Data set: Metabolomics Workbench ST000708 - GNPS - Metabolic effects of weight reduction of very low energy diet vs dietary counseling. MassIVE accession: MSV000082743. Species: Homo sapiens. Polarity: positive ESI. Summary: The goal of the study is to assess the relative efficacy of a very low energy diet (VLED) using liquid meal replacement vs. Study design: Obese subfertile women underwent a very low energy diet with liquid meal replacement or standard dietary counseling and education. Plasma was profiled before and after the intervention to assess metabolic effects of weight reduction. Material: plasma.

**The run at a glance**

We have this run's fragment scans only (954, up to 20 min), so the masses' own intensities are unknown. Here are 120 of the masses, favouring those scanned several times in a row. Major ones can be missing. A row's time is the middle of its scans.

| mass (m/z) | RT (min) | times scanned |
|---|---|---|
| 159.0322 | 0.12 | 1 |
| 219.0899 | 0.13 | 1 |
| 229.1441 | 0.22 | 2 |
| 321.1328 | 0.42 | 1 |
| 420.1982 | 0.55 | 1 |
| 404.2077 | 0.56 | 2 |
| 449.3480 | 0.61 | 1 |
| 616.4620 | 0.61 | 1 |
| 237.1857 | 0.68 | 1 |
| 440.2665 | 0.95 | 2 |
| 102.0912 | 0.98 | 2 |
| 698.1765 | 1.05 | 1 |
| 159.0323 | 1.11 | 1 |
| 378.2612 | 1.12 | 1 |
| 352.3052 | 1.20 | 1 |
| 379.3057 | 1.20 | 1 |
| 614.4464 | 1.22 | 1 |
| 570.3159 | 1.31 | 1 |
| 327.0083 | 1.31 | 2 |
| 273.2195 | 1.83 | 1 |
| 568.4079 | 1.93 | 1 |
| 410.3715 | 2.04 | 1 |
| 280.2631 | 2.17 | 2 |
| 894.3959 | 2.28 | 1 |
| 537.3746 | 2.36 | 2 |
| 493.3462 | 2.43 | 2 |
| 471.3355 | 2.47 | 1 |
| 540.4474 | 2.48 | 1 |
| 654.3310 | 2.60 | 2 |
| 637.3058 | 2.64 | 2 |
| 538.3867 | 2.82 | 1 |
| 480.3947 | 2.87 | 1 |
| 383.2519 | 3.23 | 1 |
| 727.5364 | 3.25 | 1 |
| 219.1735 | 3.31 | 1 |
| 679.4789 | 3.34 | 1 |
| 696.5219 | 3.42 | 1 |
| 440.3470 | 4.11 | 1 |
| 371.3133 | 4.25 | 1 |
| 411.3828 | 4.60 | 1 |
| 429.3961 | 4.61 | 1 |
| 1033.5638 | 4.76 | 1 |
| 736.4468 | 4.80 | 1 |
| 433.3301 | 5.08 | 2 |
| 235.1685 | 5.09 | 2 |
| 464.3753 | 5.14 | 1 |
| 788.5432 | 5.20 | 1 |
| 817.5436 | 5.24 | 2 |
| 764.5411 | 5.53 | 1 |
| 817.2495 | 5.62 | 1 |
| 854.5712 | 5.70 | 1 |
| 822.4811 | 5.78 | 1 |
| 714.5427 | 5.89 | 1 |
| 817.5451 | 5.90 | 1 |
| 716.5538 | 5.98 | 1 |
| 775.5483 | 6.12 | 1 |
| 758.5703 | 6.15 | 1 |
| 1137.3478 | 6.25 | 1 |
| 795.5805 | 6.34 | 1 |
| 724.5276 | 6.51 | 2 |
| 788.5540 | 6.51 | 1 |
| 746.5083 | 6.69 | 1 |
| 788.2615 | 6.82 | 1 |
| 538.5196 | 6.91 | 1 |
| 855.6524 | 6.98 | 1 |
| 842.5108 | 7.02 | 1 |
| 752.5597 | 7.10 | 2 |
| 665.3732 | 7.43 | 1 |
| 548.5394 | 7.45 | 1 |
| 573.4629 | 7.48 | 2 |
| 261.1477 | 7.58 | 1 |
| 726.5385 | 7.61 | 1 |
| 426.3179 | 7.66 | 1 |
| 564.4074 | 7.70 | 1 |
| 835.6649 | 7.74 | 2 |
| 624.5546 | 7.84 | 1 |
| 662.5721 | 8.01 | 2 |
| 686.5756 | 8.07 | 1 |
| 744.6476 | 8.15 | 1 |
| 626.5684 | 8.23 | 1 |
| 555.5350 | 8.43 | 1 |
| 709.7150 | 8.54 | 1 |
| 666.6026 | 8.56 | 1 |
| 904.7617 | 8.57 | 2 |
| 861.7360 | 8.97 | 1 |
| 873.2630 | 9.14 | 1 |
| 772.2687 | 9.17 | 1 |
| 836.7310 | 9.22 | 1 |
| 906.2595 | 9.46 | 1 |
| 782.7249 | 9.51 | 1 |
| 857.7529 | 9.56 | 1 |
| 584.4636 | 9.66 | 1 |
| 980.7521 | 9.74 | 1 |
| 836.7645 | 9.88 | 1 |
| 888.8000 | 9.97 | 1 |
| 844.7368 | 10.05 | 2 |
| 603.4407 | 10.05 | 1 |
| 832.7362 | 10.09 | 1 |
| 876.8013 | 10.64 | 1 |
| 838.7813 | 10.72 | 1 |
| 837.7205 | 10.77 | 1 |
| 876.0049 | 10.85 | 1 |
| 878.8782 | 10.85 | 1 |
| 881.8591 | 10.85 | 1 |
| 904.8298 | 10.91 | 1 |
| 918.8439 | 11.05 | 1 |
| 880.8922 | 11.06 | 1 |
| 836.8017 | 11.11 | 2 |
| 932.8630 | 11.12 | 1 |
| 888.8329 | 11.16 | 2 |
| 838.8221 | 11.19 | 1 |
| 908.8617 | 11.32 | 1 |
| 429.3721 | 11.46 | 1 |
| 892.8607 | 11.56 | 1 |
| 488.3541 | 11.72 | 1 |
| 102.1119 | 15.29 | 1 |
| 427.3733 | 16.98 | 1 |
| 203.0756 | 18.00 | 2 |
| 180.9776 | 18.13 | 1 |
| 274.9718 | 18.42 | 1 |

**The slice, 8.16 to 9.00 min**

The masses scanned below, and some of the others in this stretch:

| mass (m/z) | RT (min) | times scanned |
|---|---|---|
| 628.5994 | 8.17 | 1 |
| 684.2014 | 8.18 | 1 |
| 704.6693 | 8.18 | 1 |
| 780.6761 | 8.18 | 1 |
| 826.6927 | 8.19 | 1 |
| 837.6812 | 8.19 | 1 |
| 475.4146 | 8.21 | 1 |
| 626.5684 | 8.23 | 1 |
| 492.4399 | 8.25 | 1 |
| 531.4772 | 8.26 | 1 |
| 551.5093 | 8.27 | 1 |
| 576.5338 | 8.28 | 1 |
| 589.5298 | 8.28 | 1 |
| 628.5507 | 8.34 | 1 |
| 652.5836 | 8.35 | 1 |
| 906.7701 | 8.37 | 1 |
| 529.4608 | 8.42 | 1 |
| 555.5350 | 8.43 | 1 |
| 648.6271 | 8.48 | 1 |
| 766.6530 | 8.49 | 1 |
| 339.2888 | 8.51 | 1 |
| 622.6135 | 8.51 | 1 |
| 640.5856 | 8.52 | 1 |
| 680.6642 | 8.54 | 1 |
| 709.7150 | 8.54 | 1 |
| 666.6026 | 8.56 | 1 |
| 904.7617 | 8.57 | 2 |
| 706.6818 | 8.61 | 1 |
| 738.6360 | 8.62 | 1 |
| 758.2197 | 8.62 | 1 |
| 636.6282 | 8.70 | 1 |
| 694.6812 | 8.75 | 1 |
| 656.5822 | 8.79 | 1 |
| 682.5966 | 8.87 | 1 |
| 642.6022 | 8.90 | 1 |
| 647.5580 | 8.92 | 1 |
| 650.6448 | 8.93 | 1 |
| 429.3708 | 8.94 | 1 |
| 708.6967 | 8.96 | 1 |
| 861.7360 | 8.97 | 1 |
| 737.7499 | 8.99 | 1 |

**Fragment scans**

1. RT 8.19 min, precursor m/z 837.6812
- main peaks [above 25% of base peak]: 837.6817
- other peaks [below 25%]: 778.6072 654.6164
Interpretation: Probably SM 42:1;O2, C47H95N2O6P, as [M+Na]+.
Peak assignments: m/z 778.6072 C44H86NNaO6P+; m/z 837.6817 precursor

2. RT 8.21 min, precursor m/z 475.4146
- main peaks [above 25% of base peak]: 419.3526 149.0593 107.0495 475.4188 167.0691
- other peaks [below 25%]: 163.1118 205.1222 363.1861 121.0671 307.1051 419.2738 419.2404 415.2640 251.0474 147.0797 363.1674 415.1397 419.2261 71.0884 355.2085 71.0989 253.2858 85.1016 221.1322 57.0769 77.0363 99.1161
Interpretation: Tentatively octadecyl 3-(3-tert-butyl-4-hydroxyphenyl)propanoate, CCCCCCCCCCCCCCCCCCOC(=O)CCc1ccc(O)c(C(C)(C)C)c1 or a related isomer (C31H54O3, [M+H]+). Class: Fatty Acyls.
Peak assignments: m/z 107.0495 C7H7O+; m/z 149.0593 C9H9O2+; m/z 163.1118 C11H15O+; m/z 167.0691 C9H11O3+; m/z 205.1222 C13H17O2+; m/z 419.3526 C27H47O3+; m/z 475.4188 precursor

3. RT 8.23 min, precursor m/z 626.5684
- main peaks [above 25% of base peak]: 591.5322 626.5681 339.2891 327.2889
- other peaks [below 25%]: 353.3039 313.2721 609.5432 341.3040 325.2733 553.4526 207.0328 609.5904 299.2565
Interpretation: [M+NH4]+ of DG 35:1, C38H72O5 (rule-based lipid annotation). Only the total of carbons and double bonds is known.
Peak assignments: m/z 313.2721 C19H37O3+; m/z 327.2889 C20H39O3+; m/z 339.2891 C21H39O3+; m/z 341.3040 C21H41O3+; m/z 353.3039 C22H41O3+; m/z 591.5322 C38H71O4+; m/z 609.5432 C38H73O5+; m/z 626.5681 precursor

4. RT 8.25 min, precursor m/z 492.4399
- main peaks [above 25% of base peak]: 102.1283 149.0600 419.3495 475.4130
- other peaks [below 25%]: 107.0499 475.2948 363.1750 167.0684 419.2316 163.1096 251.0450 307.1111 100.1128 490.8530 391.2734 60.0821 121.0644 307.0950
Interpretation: Comes out with scan 2, and together they fit one molecule, C31H54O3, as [M+H]+ there and [M+NH4]+ here. The ion is then C31H58NO3+.
Peak assignments: m/z 107.0499 C7H7O+; m/z 149.0600 C9H9O2+; m/z 419.3495 C27H47O3+; m/z 475.4130 C31H55O3+

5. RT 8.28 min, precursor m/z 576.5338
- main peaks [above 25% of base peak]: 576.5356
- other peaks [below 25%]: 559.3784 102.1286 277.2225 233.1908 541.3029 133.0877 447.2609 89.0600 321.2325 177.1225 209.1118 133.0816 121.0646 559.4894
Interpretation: Low-mass fragments fit 102.1286 C6H16N+, 89.0600 C4H9O2+.

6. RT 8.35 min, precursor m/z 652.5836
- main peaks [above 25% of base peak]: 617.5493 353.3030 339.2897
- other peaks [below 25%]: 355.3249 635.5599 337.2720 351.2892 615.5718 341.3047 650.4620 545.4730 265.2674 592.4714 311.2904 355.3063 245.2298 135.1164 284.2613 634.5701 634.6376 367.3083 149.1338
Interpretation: Lipid: DG 18:1_19:1 (C40H74O5, [M+NH4]+). Double-bond positions are not determined.
Peak assignments: m/z 337.2720 C21H37O3+; m/z 339.2897 C21H39O3+; m/z 353.3030 C22H41O3+; m/z 617.5493 C40H73O4+; m/z 635.5599 C40H75O5+

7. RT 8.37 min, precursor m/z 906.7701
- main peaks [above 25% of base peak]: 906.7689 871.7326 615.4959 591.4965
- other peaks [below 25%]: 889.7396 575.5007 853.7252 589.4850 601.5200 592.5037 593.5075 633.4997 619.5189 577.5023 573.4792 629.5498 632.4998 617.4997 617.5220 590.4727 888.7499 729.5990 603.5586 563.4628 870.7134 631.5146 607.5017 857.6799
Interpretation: Best ion formula, uncertain: C55H104NO8+.
Peak assignments: m/z 575.5007 C37H67O4+; m/z 589.4850 C37H65O5+; m/z 591.4965 C37H67O5+; m/z 592.5037 C37H68O5+•; m/z 601.5200 C39H69O4+; m/z 629.5498 C41H73O4+; m/z 633.4997 C38H67NO6+•; m/z 853.7252 C55H97O6+; m/z 871.7326 C55H99O7+; m/z 906.7689 precursor

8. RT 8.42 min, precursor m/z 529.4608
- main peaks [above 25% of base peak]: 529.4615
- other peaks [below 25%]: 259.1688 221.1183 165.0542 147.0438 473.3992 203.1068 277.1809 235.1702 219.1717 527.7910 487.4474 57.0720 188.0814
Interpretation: Tentatively CCCCCCCCCCCCCCCCCCOC(=O)C=Cc1cc(C(C)(C)C)c(O)c(C(C)(C)C)c1 or a related isomer (C35H60O3, [M+H]+).
Peak assignments: m/z 147.0438 C9H7O2+; m/z 165.0542 C9H9O3+; m/z 203.1068 C13H15O2+; m/z 221.1183 C13H17O3+; m/z 235.1702 C15H23O2+; m/z 259.1688 C17H23O2+; m/z 277.1809 C17H25O3+; m/z 473.3992 C31H53O3+; m/z 529.4615 precursor

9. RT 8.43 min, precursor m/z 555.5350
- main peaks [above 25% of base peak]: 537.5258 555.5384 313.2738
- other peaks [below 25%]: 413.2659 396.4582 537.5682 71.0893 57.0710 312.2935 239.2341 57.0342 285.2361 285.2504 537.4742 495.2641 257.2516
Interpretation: Tentative formulas, best first: C35H71O4+, score 0.95. Top candidate: [M+H]+ of C35H70O4. Assuming C35H71O4+: peaks explained: 537.5258 C35H69O3+, 313.2738 C19H37O3+. Mass differences fit H2O to 537.5258.

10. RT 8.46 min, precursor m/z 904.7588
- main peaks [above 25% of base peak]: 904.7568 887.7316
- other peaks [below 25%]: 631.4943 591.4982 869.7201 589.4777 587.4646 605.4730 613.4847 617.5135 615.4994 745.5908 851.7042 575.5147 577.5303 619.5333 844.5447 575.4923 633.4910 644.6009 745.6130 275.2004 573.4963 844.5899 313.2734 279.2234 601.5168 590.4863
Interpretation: Best ion formula, uncertain: C55H102NO8+.
Peak assignments: m/z 587.4646 C37H63O5+; m/z 591.4982 C37H67O5+; m/z 615.4994 C39H67O5+; m/z 617.5135 C39H69O5+; m/z 631.4943 C39H67O6+; m/z 644.6009 C42H78NO3+; m/z 869.7201 C55H97O7+; m/z 887.7316 C55H99O8+; m/z 904.7568 precursor

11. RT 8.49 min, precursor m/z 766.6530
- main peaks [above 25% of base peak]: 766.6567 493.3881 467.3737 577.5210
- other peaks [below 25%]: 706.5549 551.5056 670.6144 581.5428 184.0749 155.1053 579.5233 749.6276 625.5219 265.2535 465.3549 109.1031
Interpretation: Best ion formula, uncertain: C46H88NO7+.
Peak assignments: m/z 467.3737 C28H51O5+; m/z 493.3881 C30H53O5+; m/z 577.5210 C37H69O4+; m/z 766.6567 precursor

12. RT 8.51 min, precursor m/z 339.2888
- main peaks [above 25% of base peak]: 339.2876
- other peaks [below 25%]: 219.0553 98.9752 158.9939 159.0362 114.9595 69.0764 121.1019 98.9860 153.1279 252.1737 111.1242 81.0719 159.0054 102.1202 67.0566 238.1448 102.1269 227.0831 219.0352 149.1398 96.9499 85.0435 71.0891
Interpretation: Best ion formula, uncertain: C21H39O3+. May be an in-source fragment.

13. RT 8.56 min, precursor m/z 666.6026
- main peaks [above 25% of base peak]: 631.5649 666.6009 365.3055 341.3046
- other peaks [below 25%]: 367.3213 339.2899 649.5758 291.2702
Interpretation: [M+NH4]+ of DG 38:2, C41H76O5 (rule-based lipid annotation).
Peak assignments: m/z 339.2899 C21H39O3+; m/z 341.3046 C21H41O3+; m/z 365.3055 C23H41O3+; m/z 367.3213 C23H43O3+; m/z 631.5649 C41H75O4+; m/z 649.5758 C41H77O5+; m/z 666.6009 precursor

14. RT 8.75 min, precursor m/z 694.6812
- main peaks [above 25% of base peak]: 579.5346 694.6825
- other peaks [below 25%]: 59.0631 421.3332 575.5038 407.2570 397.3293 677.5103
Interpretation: Reads as inorganic or metal-containing ion. This scan alone may not settle the call.

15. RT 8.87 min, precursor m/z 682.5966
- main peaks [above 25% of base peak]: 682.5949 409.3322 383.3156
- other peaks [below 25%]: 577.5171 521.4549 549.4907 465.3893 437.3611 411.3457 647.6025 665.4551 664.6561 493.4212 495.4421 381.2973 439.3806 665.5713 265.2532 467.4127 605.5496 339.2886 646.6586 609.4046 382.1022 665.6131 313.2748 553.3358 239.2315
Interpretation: Ion formula C41H80NO6+; adduct and structure open. Class: Glycerolipids.
Peak assignments: m/z 265.2532 C18H33O+; m/z 381.2973 C23H41O4+; m/z 383.3156 C23H43O4+; m/z 409.3322 C25H45O4+; m/z 411.3457 C25H47O4+; m/z 437.3611 C27H49O4+; m/z 439.3806 C27H51O4+; m/z 495.4421 C31H59O4+; m/z 521.4549 C33H61O4+; m/z 577.5171 C37H69O4+; m/z 665.5713 C41H77O6+; m/z 682.5949 precursor

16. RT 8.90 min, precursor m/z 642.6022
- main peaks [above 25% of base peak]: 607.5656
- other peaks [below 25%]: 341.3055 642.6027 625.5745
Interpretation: Best ion formula, uncertain: C39H80NO5+.
Peak assignments: m/z 341.3055 C21H41O3+; m/z 607.5656 C39H75O4+; m/z 642.6027 precursor

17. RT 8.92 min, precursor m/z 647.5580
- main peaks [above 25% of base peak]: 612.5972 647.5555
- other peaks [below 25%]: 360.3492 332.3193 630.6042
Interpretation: Best ion formula, uncertain: C39H76NaO5+.

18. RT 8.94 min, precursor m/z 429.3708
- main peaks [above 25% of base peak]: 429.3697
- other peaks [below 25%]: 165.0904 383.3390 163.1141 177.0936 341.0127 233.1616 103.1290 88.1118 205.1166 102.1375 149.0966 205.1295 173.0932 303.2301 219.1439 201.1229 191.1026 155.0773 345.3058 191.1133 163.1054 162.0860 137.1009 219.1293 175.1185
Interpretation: Ion formula C29H49O2+; adduct and structure open.

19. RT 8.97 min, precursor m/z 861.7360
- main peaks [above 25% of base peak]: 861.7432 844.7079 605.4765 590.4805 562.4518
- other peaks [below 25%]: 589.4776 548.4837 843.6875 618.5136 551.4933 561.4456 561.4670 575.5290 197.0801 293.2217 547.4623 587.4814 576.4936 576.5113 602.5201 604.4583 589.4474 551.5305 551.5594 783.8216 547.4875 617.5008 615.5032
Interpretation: Ion formula C53H98NO7+; adduct and structure open. The selected precursor is its M+1 isotope peak.

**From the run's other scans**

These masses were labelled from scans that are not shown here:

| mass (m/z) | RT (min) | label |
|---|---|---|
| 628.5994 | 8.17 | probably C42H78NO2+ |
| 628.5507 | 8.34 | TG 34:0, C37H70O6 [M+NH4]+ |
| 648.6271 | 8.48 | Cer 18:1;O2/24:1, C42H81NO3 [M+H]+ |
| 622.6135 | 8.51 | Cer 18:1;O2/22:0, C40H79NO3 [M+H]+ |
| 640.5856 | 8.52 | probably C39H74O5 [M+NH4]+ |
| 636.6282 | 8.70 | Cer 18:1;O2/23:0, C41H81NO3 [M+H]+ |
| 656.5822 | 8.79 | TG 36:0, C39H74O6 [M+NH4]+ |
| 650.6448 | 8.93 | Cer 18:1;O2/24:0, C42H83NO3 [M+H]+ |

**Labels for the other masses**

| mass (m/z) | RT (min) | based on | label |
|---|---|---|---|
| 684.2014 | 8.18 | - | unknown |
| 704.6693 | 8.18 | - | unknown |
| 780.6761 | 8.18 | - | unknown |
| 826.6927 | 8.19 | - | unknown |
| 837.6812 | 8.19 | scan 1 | likely SM 42:1;O2, C47H95N2O6P [M+Na]+ |
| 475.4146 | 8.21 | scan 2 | tentatively octadecyl 3-(3-tert-butyl-4-hydroxyphenyl)propanoate or an isomer, C31H54O3 [M+H]+, usually a lab contaminant |
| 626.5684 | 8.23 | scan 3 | DG 35:1, C38H72O5 [M+NH4]+ |
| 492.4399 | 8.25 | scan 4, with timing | probably [M+NH4]+ of the molecule that gives 475.4146 (C31H54O3), usually a lab contaminant |
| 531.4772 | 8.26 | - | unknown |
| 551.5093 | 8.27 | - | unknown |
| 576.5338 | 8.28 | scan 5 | unknown |
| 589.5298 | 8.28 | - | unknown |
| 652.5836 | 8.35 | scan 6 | DG 18:1_19:1, C40H74O5 [M+NH4]+ |
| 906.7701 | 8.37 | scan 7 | tentatively C55H104NO8+ |
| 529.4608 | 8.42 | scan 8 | tentatively CCCCCCCCCCCCCCCCCCOC(=O)C=Cc1cc(C(C)(C)C)c(O)c(C(C)(C)C)c1 or an isomer, C35H60O3 [M+H]+, usually a lab contaminant |
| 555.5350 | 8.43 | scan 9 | unknown |
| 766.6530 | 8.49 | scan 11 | tentatively C46H88NO7+ |
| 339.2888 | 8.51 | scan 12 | tentatively C21H39O3+ |
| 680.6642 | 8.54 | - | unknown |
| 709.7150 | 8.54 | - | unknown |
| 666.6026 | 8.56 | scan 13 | DG 38:2, C41H76O5 [M+NH4]+ |
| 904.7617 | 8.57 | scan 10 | tentatively C55H102NO8+ |
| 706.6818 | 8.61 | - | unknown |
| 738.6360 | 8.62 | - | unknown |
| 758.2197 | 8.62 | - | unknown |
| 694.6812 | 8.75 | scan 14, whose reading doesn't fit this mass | unknown |
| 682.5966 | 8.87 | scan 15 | C41H80NO6+ |
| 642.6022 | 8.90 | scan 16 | tentatively C39H80NO5+ |
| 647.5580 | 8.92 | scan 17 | tentatively C39H76NaO5+ |
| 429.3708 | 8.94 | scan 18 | probably C29H49O2+ |
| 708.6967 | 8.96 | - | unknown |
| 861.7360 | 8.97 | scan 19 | perhaps an isotope peak of C53H98NO7+ |
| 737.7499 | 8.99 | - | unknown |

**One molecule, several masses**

- At 8.21 min, 2 masses probably come from one molecule, tentatively octadecyl 3-(3-tert-butyl-4-hydroxyphenyl)propanoate or an isomer (C31H54O3), usually a lab contaminant: 475.4146 [M+H]+ and 492.4399 [M+NH4]+.